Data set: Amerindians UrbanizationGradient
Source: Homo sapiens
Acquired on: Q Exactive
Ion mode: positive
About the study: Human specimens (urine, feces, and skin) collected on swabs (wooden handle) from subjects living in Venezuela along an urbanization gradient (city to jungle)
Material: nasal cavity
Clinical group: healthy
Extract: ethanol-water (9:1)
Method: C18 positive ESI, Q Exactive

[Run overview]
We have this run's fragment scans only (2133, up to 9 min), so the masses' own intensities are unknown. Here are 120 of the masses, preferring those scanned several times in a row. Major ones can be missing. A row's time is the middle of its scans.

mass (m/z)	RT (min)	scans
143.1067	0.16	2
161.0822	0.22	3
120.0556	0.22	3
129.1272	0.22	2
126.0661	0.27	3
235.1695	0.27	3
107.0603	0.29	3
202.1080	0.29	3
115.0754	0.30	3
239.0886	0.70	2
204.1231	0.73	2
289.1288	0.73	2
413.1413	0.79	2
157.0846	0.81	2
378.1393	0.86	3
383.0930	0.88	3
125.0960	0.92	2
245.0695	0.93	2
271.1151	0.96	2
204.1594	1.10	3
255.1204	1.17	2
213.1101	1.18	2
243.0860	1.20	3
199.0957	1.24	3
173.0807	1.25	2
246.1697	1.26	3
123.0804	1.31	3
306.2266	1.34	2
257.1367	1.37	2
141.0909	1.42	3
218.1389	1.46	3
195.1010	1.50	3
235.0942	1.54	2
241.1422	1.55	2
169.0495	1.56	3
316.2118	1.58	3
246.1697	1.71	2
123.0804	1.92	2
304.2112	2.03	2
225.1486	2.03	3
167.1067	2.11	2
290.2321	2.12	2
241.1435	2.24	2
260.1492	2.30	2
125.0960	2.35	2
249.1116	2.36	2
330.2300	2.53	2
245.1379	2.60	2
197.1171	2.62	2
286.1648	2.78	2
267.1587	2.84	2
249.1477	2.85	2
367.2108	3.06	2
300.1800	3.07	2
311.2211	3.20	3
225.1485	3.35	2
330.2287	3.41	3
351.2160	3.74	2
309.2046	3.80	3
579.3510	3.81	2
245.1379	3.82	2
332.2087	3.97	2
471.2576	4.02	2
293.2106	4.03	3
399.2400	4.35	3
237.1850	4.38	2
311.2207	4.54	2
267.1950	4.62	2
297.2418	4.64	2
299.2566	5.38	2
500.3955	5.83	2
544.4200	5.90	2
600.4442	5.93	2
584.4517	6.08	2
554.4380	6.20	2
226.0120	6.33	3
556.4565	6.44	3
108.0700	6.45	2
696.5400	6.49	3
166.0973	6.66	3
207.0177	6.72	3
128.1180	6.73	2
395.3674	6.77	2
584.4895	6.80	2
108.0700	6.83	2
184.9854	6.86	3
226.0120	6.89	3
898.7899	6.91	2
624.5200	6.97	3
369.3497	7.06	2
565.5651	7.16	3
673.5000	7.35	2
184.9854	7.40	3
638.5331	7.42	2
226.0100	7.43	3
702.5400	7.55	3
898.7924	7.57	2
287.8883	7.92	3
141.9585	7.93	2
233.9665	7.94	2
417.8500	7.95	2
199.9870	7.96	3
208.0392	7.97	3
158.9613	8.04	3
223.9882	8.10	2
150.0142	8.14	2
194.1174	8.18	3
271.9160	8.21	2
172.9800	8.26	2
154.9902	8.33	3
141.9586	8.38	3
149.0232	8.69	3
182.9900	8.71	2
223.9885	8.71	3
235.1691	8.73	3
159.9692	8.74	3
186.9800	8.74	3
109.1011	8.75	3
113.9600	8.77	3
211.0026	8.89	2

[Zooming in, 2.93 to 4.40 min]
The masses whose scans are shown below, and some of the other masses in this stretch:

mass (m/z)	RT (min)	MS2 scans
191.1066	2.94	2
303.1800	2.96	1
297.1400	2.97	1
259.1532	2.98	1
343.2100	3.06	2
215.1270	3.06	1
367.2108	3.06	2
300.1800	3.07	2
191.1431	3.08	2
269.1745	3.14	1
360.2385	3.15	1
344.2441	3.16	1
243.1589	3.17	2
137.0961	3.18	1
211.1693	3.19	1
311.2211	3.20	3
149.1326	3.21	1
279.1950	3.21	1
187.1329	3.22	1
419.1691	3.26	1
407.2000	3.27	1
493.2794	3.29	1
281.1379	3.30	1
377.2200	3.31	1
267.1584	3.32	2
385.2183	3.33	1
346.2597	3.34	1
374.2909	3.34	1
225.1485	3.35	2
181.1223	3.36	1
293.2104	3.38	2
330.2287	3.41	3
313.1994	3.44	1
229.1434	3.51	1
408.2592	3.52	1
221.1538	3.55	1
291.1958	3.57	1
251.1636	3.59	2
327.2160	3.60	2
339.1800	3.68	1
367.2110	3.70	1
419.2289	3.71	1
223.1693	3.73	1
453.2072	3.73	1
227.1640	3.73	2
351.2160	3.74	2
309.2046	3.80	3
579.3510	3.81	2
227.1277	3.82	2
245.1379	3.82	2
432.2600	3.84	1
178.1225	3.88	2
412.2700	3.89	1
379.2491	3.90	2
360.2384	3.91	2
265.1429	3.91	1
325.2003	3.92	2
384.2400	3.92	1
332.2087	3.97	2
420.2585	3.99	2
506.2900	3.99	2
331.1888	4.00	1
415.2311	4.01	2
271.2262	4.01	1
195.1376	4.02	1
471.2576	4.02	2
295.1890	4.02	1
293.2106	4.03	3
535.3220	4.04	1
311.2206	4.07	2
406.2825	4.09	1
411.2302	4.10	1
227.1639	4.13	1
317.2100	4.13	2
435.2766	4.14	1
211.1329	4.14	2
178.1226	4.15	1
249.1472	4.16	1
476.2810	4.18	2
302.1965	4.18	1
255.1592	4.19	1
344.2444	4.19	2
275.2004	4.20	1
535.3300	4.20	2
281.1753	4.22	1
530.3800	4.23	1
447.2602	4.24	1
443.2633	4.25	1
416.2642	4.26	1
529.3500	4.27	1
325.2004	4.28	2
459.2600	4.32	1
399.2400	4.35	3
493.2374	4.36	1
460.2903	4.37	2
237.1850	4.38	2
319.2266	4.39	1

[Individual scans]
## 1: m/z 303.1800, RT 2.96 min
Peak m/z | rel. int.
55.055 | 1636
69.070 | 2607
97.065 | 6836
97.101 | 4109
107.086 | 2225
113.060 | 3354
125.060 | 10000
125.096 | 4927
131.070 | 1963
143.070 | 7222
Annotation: Ion formula C15H27O6+; adduct and structure open.
Fragment ions:
  55.055 C4H7+
  69.070 C5H9+
  97.065 C6H9O+
  97.101 C7H13+
  107.086 C8H11+
  113.060 C6H9O2+
  125.060 C7H9O2+
  131.070 C6H11O3+
  143.070 C7H11O3+

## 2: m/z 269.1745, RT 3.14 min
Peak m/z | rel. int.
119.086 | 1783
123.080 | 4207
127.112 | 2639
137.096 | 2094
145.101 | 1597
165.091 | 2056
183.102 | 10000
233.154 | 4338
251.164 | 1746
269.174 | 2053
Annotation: Ion formula C15H25O4+; adduct and structure open.
Fragment ions:
  119.086 C9H11+
  127.112 C8H15O+
  137.096 C9H13O+
  145.101 C11H13+
  165.091 C10H13O2+
  183.102 C10H15O3+ loss of C5H10O
  233.154 C15H21O2+ loss of 2 H2O
  251.164 C15H23O3+ loss of H2O
  269.174 precursor

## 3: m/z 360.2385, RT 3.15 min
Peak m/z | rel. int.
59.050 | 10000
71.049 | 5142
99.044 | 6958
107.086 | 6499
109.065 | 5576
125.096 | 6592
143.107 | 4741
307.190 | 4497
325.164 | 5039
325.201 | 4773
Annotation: Likely formula C18H30O6 ([M+NH4]+, ion C18H34NO6+).
Fragment ions:
  59.050 C3H7O+
  71.049 C4H7O+
  99.044 C5H7O2+
  107.086 C8H11+
  109.065 C7H9O+
  143.107 C8H15O2+
  307.190 C18H27O4+ loss of 2 H2O + NH3
  325.201 C18H29O5+ loss of H2O + NH3

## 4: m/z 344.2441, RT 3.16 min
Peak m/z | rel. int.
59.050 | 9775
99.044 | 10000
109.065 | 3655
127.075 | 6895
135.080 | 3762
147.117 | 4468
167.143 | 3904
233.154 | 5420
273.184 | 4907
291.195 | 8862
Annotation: Likely formula C18H30O5 ([M+NH4]+, ion C18H34NO5+).
Fragment ions:
  59.050 C3H7O+
  99.044 C5H7O2+
  109.065 C7H9O+
  127.075 C7H11O2+
  147.117 C11H15+
  167.143 C11H19O+
  233.154 C15H21O2+
  273.184 C18H25O2+
  291.195 C18H27O3+ loss of 2 H2O + NH3

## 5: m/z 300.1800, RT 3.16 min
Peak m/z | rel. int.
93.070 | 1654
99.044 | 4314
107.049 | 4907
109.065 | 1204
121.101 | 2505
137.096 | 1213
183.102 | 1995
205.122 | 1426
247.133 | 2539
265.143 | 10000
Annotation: Ion formula C15H26NO5+; adduct and structure open.
Fragment ions:
  93.070 C7H9+
  99.044 C5H7O2+
  107.049 C7H7O+
  109.065 C7H9O+
  137.096 C9H13O+
  183.102 C10H15O3+
  205.122 C13H17O2+
  247.133 C15H19O3+ loss of 2 H2O + NH3
  265.143 C15H21O4+ loss of H2O + NH3

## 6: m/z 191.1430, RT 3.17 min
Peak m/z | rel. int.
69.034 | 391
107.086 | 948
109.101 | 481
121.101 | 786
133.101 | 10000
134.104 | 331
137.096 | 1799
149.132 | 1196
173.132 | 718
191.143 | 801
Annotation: Ion formula C13H19O+; adduct and structure open.
Fragment ions:
  107.086 C8H11+ loss of C5H8O
  109.101 C8H13+ loss of C5H6O
  137.096 C9H13O+ loss of C4H6
  149.132 C11H17+ loss of C2H2O
  173.132 C13H17+ loss of H2O
  191.143 precursor
Structure candidates, most likely first:
  CC1=CC(=O)CC(C)(C)C1C=CC(C)O as [M+H-H2O]+: 0.05
  4-(2,6,6-Trimethylcyclohexa-1,3-dienyl)but-3-en-2-one, CC(=O)C=CC1=C(C)C=CCC1(C)C as [M+H]+: 0.05
  CC(=O)C=CC1C(C)=CCC(O)C1(C)C as [M+H-H2O]+: 0.04
  Megastigmatrienone, C=CC=CC1C(C)=CC(=O)CC1(C)C as [M+H]+: 0.03
  not listed: 0.83

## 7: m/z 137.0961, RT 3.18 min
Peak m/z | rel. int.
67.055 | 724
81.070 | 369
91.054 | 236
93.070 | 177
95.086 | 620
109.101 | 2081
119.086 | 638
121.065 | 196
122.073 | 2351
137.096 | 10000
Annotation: Ion formula C9H13O+; adduct and structure open.
Fragment ions:
  67.055 C5H7+ loss of C4H6O
  81.070 C6H9+ loss of C3H4O
  91.054 C7H7+ loss of C2H6O
  93.070 C7H9+ loss of C2H4O
  95.086 C7H11+ loss of C2H2O
  109.101 C8H13+ loss of CO
  119.086 C9H11+ loss of H2O
  121.065 C8H9O+ loss of CH4
  122.073 C8H10O+•
  137.096 precursor

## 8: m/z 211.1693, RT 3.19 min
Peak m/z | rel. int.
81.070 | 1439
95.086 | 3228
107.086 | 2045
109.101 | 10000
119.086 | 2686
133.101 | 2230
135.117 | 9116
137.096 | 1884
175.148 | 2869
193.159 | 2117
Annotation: Ion formula C13H23O2+; adduct and structure open.
Fragment ions:
  81.070 C6H9+
  95.086 C7H11+
  107.086 C8H11+
  109.101 C8H13+
  135.117 C10H15+ loss of C3H8O2
  137.096 C9H13O+ loss of C4H10O
  175.148 C13H19+ loss of 2 H2O
  193.159 C13H21O+ loss of H2O

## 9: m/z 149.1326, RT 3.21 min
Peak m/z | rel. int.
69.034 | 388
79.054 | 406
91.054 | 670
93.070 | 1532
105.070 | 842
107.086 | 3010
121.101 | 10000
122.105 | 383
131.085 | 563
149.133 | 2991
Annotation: Ion formula C11H17+; adduct and structure open.
Fragment ions:
  79.054 C6H7+ loss of C5H10
  91.054 C7H7+ loss of C4H10
  93.070 C7H9+ loss of C4H8
  105.070 C8H9+ loss of C3H8
  107.086 C8H11+ loss of C3H6
  149.133 precursor

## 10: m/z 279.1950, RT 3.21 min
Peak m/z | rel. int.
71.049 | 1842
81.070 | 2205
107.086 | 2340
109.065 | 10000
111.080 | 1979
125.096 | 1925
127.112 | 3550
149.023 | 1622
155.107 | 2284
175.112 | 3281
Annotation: Ion formula C17H27O3+; adduct and structure open.
Fragment ions:
  71.049 C4H7O+
  81.070 C6H9+
  107.086 C8H11+
  109.065 C7H9O+
  111.080 C7H11O+
  127.112 C8H15O+
  155.107 C9H15O2+
  175.112 C12H15O+

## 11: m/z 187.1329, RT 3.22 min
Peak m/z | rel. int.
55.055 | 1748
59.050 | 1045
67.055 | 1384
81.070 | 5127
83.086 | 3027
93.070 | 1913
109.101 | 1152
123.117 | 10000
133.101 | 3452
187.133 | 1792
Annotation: Likely formula C10H18O3 ([M+H]+, ion C10H19O3+).
Fragment ions:
  55.055 C4H7+
  59.050 C3H7O+
  67.055 C5H7+
  81.070 C6H9+
  83.086 C6H11+
  93.070 C7H9+
  109.101 C8H13+ loss of C2H6O3
  123.117 C9H15+ loss of CH2O2 + H2O
  187.133 precursor

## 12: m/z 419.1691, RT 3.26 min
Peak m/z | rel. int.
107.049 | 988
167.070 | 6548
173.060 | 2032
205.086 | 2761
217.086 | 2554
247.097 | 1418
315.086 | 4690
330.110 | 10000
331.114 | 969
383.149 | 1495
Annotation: [M+H]+ of C22H26O8. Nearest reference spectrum syringaresinol, COc1cc(C2OCC3C(c4cc(OC)c(O)c(OC)c4)OCC23)cc(OC)c1O; the fit is partial, so an isomer is as likely. (Lignans, neolignans and related compounds > Furanoid lignans).
Fragment ions:
  107.049 C7H7O+
  167.070 C9H11O3+
  173.060 C11H9O2+
  205.086 C12H13O3+
  217.086 C13H13O3+
  247.097 C14H15O4+
  315.086 C17H15O6+
  330.110 C18H18O6+•

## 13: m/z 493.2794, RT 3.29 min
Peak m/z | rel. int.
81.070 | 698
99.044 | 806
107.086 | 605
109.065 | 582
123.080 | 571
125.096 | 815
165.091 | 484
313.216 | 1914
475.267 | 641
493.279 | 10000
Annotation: Best ion formula, uncertain: C27H41O8+. This ion alone may not settle the call.
Fragment ions:
  81.070 C6H9+
  99.044 C5H7O2+
  107.086 C8H11+
  109.065 C7H9O+
  165.091 C10H13O2+
  313.216 C21H29O2+
  475.267 C27H39O7+ loss of H2O
  493.279 precursor

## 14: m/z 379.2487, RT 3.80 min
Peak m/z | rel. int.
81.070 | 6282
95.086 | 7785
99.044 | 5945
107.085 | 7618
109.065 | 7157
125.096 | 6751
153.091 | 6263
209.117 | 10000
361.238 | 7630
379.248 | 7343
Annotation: Likely formula C22H34O5 ([M+H]+, ion C22H35O5+).
Fragment ions:
  81.070 C6H9+
  95.086 C7H11+
  99.044 C5H7O2+
  107.085 C8H11+
  109.065 C7H9O+
  153.091 C9H13O2+
  209.117 C12H17O3+
  361.238 C22H33O4+ loss of H2O
  379.248 precursor

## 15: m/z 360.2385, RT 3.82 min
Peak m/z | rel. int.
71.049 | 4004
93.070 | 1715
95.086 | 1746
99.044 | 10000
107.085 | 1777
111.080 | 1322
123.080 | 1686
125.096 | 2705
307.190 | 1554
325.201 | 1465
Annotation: Likely formula C18H30O6 ([M+NH4]+, ion C18H34NO6+).
Fragment ions:
  71.049 C4H7O+
  93.070 C7H9+
  95.086 C7H11+
  99.044 C5H7O2+
  107.085 C8H11+
  111.080 C7H11O+
  307.190 C18H27O4+ loss of 2 H2O + NH3
  325.201 C18H29O5+ loss of H2O + NH3

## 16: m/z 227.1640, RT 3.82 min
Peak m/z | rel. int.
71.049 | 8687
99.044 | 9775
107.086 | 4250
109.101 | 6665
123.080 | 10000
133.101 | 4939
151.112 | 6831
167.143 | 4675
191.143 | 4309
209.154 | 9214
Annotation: Ion formula C13H23O3+; adduct and structure open.
Fragment ions:
  71.049 C4H7O+
  99.044 C5H7O2+
  107.086 C8H11+
  109.101 C8H13+
  151.112 C10H15O+ loss of C3H8O2
  167.143 C11H19O+ loss of C2H4O2
  191.143 C13H19O+ loss of 2 H2O
  209.154 C13H21O2+ loss of H2O

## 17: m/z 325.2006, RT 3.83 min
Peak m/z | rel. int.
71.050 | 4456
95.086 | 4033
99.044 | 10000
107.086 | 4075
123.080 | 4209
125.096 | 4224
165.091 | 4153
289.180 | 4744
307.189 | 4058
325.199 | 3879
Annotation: Ion formula C18H29O5+; adduct and structure open.
Fragment ions:
  71.050 C4H7O+
  95.086 C7H11+
  99.044 C5H7O2+
  107.086 C8H11+
  165.091 C10H13O2+
  289.180 C18H25O3+ loss of 2 H2O
  307.189 C18H27O4+ loss of H2O
  325.199 precursor

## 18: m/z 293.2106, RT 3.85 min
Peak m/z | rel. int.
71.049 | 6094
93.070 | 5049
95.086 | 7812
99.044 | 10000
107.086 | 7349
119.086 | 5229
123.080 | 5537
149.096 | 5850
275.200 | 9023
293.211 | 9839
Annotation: Ion formula C18H29O3+; adduct and structure open.
Fragment ions:
  71.049 C4H7O+
  93.070 C7H9+
  95.086 C7H11+
  99.044 C5H7O2+
  107.086 C8H11+
  119.086 C9H11+
  149.096 C10H13O+
  275.200 C18H27O2+ loss of H2O
  293.211 precursor

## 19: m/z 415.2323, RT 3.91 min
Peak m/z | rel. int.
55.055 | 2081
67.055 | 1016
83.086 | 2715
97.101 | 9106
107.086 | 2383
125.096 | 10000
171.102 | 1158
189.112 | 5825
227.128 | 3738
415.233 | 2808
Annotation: Ion formula C21H35O8+; adduct and structure open.
Fragment ions:
  55.055 C4H7+
  67.055 C5H7+
  83.086 C6H11+
  97.101 C7H13+
  107.086 C8H11+
  171.102 C9H15O3+
  189.112 C9H17O4+
  227.128 C12H19O4+
  415.233 precursor

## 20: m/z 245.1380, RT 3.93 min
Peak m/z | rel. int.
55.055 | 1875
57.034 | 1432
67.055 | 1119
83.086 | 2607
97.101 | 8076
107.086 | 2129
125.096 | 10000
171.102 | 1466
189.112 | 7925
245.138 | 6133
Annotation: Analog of Diethyl 2-methyl-3-oxosuccinate (CCOC(=O)C(=O)C(C)C(=O)OCC); mass difference +42.0470, +C3H6. Likely C12H20O5, observed as [M+H]+. The scaffold is a hypothesis.
Fragment ions:
  55.055 C4H7+
  57.034 C3H5O+
  67.055 C5H7+
  83.086 C6H11+
  97.101 C7H13+
  107.086 C8H11+
  171.102 C9H15O3+ loss of C3H6O2
  189.112 C9H17O4+ loss of C3H4O
  245.138 precursor

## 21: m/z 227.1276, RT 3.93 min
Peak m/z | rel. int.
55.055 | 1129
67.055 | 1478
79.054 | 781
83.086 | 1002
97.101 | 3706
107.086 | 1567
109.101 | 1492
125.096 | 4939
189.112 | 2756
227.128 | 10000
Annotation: Ion formula C12H19O4+; adduct and structure open.
Fragment ions:
  55.055 C4H7+
  67.055 C5H7+
  79.054 C6H7+
  83.086 C6H11+
  97.101 C7H13+
  107.086 C8H11+
  109.101 C8H13+
  189.112 C9H17O4+ loss of C3H2
  227.128 precursor

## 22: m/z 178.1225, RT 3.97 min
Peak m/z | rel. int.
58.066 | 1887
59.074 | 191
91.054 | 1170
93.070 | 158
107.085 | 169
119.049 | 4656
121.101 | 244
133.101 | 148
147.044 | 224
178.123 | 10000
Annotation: Ion formula C11H16NO+; adduct and structure open.
Fragment ions:
  58.066 C3H8N+
  91.054 C7H7+ loss of C4H9NO
  119.049 C8H7O+ loss of C3H9N
  178.123 precursor
Structure candidates for C11H16NO [M]+, most likely first:
  (2-formylphenyl)methyl-trimethylazanium, C[N+](C)(C)Cc1ccccc1C=O: 0.16
  trimethyl(phenacyl)azanium, C[N+](C)(C)CC(=O)c1ccccc1: 0.09
  (3-formylphenyl)methyl-trimethylazanium, C[N+](C)(C)Cc1cccc(C=O)c1: 0.06
  not listed: 0.69

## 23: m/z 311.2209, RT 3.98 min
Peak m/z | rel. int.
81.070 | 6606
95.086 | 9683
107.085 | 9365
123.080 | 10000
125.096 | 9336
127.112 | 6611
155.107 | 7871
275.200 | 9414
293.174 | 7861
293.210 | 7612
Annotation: C18H32O5, [M+H-H2O]+: FA 18:2;O3 or an isomer (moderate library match). Only the carbons, unsaturation and extra oxygens of the chain are known. (fatty acid).
Fragment ions:
  81.070 C6H9+
  95.086 C7H11+
  107.085 C8H11+
  275.200 C18H27O2+ loss of 2 H2O
  293.210 C18H29O3+ loss of H2O

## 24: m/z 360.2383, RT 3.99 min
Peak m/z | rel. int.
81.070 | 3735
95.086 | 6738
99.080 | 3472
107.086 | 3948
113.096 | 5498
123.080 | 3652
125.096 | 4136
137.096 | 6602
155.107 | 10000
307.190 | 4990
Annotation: Likely formula C18H30O6 ([M+NH4]+, ion C18H34NO6+).
Fragment ions:
  81.070 C6H9+
  95.086 C7H11+
  99.080 C6H11O+
  107.086 C8H11+
  113.096 C7H13O+
  137.096 C9H13O+
  155.107 C9H15O2+
  307.190 C18H27O4+ loss of 2 H2O + NH3

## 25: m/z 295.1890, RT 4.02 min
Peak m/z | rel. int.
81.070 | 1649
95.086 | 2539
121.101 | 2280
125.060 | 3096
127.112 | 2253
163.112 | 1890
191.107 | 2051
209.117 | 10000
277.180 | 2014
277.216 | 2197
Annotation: Likely formula C17H26O4 ([M+H]+, ion C17H27O4+).
Fragment ions:
  81.070 C6H9+
  95.086 C7H11+
  125.060 C7H9O2+
  127.112 C8H15O+
  163.112 C11H15O+
  191.107 C12H15O2+
  209.117 C12H17O3+ loss of C5H10O
  277.180 C17H25O3+ loss of H2O

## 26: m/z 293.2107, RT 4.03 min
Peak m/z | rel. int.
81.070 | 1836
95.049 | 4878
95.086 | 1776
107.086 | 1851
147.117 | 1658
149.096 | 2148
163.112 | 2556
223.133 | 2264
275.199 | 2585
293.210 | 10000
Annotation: Appears at about the same time as scan 23, and the two masses fit one molecule, C18H32O5, as [M+H-H2O]+ there and [M+H-2H2O]+ here. The ion is then C18H29O3+.
Fragment ions:
  81.070 C6H9+
  95.049 C6H7O+
  95.086 C7H11+
  107.086 C8H11+
  147.117 C11H15+
  149.096 C10H13O+
  163.112 C11H15O+
  223.133 C13H19O3+ loss of C5H10
  275.199 C18H27O2+ loss of H2O
  293.210 precursor

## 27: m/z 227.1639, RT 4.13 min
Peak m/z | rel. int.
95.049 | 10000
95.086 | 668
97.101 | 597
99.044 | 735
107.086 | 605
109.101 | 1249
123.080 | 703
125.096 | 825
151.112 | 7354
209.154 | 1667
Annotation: Likely formula C13H22O3 ([M+H]+, ion C13H23O3+).
Fragment ions:
  95.049 C6H7O+
  95.086 C7H11+
  97.101 C7H13+
  99.044 C5H7O2+
  107.086 C8H11+
  109.101 C8H13+
  151.112 C10H15O+ loss of C3H8O2
  209.154 C13H21O2+ loss of H2O
Structure candidates for C13H22O3 [M+H]+, most likely first:
  tridecane-2,5,8-trione, CCCCCC(=O)CCC(=O)CCC(C)=O: 0.10
  not listed: 0.90

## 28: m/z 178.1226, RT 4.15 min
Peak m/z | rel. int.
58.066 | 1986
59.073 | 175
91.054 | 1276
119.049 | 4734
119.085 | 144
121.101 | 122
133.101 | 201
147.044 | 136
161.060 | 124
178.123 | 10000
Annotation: Ion formula C11H16NO+; adduct and structure open.
Fragment ions:
  58.066 C3H8N+
  91.054 C7H7+ loss of C4H9NO
  119.049 C8H7O+ loss of C3H9N
  178.123 precursor
Structure candidates for C11H16NO [M]+, most likely first:
  (2-formylphenyl)methyl-trimethylazanium, C[N+](C)(C)Cc1ccccc1C=O: 0.16
  trimethyl(phenacyl)azanium, C[N+](C)(C)CC(=O)c1ccccc1: 0.09
  (3-formylphenyl)methyl-trimethylazanium, C[N+](C)(C)Cc1cccc(C=O)c1: 0.06
  not listed: 0.69

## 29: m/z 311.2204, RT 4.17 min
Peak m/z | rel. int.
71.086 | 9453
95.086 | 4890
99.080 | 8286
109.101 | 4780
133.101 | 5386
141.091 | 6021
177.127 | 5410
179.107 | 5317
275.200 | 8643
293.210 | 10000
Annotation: Ion formula C18H31O4+; adduct and structure open.
Fragment ions:
  71.086 C5H11+
  95.086 C7H11+
  99.080 C6H11O+
  109.101 C8H13+
  141.091 C8H13O2+
  177.127 C12H17O+
  179.107 C11H15O2+
  275.200 C18H27O2+ loss of 2 H2O
  293.210 C18H29O3+ loss of H2O

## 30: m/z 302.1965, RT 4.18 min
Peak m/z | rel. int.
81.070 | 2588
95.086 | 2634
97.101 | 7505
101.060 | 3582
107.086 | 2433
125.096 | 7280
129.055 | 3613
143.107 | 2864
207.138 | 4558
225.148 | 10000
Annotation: Likely formula C15H24O5 ([M+NH4]+, ion C15H28NO5+).
Fragment ions:
  81.070 C6H9+
  95.086 C7H11+
  97.101 C7H13+
  101.060 C5H9O2+
  107.086 C8H11+
  129.055 C6H9O3+
  143.107 C8H15O2+
  207.138 C13H19O2+
  225.148 C13H21O3+ loss of C2H7NO2

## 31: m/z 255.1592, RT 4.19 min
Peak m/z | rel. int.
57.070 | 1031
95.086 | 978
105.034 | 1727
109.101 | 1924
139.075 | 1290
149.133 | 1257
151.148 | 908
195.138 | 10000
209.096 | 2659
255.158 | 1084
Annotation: Ion formula C14H23O4+; adduct and structure open.
Fragment ions:
  57.070 C4H9+
  95.086 C7H11+
  105.034 C7H5O+
  109.101 C8H13+
  139.075 C8H11O2+
  149.133 C11H17+
  151.148 C11H19+
  195.138 C12H19O2+ loss of C2H4O2
  255.158 precursor

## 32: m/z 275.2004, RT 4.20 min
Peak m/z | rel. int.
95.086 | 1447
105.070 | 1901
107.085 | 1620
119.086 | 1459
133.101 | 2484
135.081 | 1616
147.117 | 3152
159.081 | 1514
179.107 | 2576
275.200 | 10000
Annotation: Ion formula C18H27O2+; adduct and structure open. Class: Fatty Acyls.
Fragment ions:
  95.086 C7H11+
  105.070 C8H9+
  107.085 C8H11+
  119.086 C9H11+
  147.117 C11H15+
  159.081 C11H11O+
  179.107 C11H15O2+ loss of C7H12
  275.200 precursor

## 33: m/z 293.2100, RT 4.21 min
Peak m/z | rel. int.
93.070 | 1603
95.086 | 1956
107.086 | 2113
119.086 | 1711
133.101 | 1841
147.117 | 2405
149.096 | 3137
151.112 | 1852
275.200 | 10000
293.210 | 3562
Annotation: This mass peaks at the same time as that of scan 23, and the two masses fit one molecule, C18H32O5, as [M+H-H2O]+ there and [M+H-2H2O]+ here. The ion is then C18H29O3+.
Fragment ions:
  93.070 C7H9+
  95.086 C7H11+
  107.086 C8H11+
  119.086 C9H11+
  147.117 C11H15+
  149.096 C10H13O+
  151.112 C10H15O+
  275.200 C18H27O2+ loss of H2O
  293.210 precursor

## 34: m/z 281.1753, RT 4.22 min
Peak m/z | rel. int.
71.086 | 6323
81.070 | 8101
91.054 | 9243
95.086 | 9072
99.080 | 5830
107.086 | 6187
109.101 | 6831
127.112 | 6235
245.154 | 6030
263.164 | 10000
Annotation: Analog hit: FA 18:2;O3 | [M+H-H2O]+ | delta -30.0470 | -C2H6. That gives C16H25O4+. The scaffold is a hypothesis.
Fragment ions:
  81.070 C6H9+
  91.054 C7H7+
  95.086 C7H11+
  107.086 C8H11+
  109.101 C8H13+
  245.154 C16H21O2+ loss of 2 H2O
  263.164 C16H23O3+ loss of H2O

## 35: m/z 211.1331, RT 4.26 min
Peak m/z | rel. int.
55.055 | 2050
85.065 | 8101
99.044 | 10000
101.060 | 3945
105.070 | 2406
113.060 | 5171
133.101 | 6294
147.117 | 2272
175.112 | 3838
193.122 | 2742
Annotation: Ion formula C12H19O3+; adduct and structure open.
Fragment ions:
  55.055 C4H7+
  85.065 C5H9O+
  99.044 C5H7O2+
  101.060 C5H9O2+
  105.070 C8H9+
  113.060 C6H9O2+ loss of C6H10O
  147.117 C11H15+ loss of CH2O2 + H2O
  175.112 C12H15O+ loss of 2 H2O
  193.122 C12H17O2+ loss of H2O

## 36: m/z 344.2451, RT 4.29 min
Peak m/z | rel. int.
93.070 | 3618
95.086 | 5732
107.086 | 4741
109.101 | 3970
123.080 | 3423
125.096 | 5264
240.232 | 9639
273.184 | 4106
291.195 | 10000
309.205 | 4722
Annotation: Ion formula C18H34NO5+; adduct and structure open.
Fragment ions:
  93.070 C7H9+
  95.086 C7H11+
  107.086 C8H11+
  109.101 C8H13+
  240.232 C15H30NO+
  273.184 C18H25O2+
  291.195 C18H27O3+ loss of 2 H2O + NH3
  309.205 C18H29O4+ loss of H2O + NH3

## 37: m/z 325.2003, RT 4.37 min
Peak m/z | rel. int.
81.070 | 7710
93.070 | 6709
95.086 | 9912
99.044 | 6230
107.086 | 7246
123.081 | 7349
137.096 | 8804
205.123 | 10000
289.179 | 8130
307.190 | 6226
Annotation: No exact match. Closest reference: FA 18:3;O2 ([M+H-H2O]+ 293.2111), shifted by +31.9898 (+O2). That gives C18H29O5+. Treat the relationship as a lead only.
Fragment ions:
  81.070 C6H9+
  93.070 C7H9+
  95.086 C7H11+
  99.044 C5H7O2+
  107.086 C8H11+
  137.096 C9H13O+
  307.190 C18H27O4+ loss of H2O

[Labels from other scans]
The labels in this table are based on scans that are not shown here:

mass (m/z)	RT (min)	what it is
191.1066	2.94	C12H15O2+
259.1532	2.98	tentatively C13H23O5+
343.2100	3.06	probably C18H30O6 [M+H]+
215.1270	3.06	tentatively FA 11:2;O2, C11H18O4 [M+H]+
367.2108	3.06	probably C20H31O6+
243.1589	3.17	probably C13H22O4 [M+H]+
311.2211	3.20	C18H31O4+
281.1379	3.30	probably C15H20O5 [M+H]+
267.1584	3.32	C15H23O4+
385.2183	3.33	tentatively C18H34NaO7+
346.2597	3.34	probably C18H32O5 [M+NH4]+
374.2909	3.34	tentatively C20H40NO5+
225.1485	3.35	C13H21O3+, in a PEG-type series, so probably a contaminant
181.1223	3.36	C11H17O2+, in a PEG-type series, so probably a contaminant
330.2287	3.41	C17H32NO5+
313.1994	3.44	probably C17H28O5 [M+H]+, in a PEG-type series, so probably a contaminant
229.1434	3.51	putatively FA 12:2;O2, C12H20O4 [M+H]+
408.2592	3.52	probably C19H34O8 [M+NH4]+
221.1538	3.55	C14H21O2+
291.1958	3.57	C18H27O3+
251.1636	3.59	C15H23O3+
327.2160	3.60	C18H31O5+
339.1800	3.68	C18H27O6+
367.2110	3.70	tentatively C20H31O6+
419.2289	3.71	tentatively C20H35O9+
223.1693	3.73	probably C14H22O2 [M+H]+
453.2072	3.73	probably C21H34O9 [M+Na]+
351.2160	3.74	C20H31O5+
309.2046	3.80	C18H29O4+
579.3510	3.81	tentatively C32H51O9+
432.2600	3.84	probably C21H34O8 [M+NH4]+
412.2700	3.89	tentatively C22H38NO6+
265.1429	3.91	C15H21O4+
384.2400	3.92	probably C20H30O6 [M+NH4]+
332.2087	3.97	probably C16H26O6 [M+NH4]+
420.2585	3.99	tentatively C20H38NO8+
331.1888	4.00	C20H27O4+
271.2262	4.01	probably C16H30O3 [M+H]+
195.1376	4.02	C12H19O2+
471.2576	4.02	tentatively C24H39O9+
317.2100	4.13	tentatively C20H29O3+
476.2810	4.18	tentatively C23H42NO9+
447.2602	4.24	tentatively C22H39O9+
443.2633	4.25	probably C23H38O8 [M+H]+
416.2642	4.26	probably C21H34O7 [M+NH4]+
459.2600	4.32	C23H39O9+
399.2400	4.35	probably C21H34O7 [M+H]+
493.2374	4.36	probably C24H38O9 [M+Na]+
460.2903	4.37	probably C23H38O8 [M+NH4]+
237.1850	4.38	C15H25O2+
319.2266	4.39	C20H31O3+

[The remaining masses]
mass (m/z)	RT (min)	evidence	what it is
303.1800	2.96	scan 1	C15H27O6+
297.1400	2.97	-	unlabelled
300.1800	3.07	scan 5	C15H26NO5+
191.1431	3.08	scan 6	C13H19O+
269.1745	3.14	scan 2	C15H25O4+, in a PEG-type series, so probably a contaminant
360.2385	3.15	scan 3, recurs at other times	probably C18H30O6 [M+NH4]+ (perhaps background, or a peak's tail)
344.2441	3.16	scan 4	probably C18H30O5 [M+NH4]+
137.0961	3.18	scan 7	C9H13O+, in a PEG-type series, so probably a contaminant
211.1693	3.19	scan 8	C13H23O2+
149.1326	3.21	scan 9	C11H17+
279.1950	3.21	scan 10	C17H27O3+
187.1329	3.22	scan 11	probably C10H18O3 [M+H]+
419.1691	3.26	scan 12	tentatively syringaresinol or an isomer, C22H26O8 [M+H]+
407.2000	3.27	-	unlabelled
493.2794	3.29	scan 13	tentatively C27H41O8+
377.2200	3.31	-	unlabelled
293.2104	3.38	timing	probably [M+H-2H2O]+ of the molecule that gives 346.2597 (C18H32O5)
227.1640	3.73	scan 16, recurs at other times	C13H23O3+ (perhaps background, or a peak's tail)
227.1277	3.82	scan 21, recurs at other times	C12H19O4+ (perhaps background, or a peak's tail)
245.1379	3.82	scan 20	probably C12H20O5 [M+H]+
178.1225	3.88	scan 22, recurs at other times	C11H16NO+ (perhaps background, or a peak's tail)
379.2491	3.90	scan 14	probably C22H34O5 [M+H]+
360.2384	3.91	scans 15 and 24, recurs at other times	probably C18H30O6 [M+NH4]+ (perhaps background, or a peak's tail)
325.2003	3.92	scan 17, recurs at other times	C18H29O5+ (perhaps background, or a peak's tail)
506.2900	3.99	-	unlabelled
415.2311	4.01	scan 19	C21H35O8+
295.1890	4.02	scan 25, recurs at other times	probably C17H26O4 [M+H]+ (perhaps background, or a peak's tail)
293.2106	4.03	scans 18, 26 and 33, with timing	probably [M+H-2H2O]+ of the molecule that gives 311.2206 (tentatively FA 18:2;O3 or an isomer)
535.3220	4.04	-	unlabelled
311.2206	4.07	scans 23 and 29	tentatively FA 18:2;O3 or an isomer, C18H32O5 [M+H-H2O]+
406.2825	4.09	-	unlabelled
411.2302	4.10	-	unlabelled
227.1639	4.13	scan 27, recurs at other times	probably C13H22O3 [M+H]+ (perhaps background, or a peak's tail)
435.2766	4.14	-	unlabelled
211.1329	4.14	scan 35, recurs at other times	C12H19O3+ (perhaps background, or a peak's tail)
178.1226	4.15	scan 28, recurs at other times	C11H16NO+ (perhaps background, or a peak's tail)
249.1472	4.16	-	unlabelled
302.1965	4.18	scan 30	probably C15H24O5 [M+NH4]+
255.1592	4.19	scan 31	C14H23O4+
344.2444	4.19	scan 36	C18H34NO5+
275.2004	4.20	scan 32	C18H27O2+
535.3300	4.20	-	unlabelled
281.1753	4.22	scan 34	C16H25O4+
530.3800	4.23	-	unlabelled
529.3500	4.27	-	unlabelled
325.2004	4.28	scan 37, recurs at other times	C18H29O5+ (perhaps background, or a peak's tail)

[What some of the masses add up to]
- At 3.34 min, 2 masses probably come from one molecule, C18H32O5: 346.2597 [M+NH4]+ and 293.2104 [M+H-2H2O]+.
- At 4.07 min, 2 masses probably come from one molecule, tentatively FA 18:2;O3 or an isomer (C18H32O5): 311.2206 [M+H-H2O]+ and 293.2106 [M+H-2H2O]+.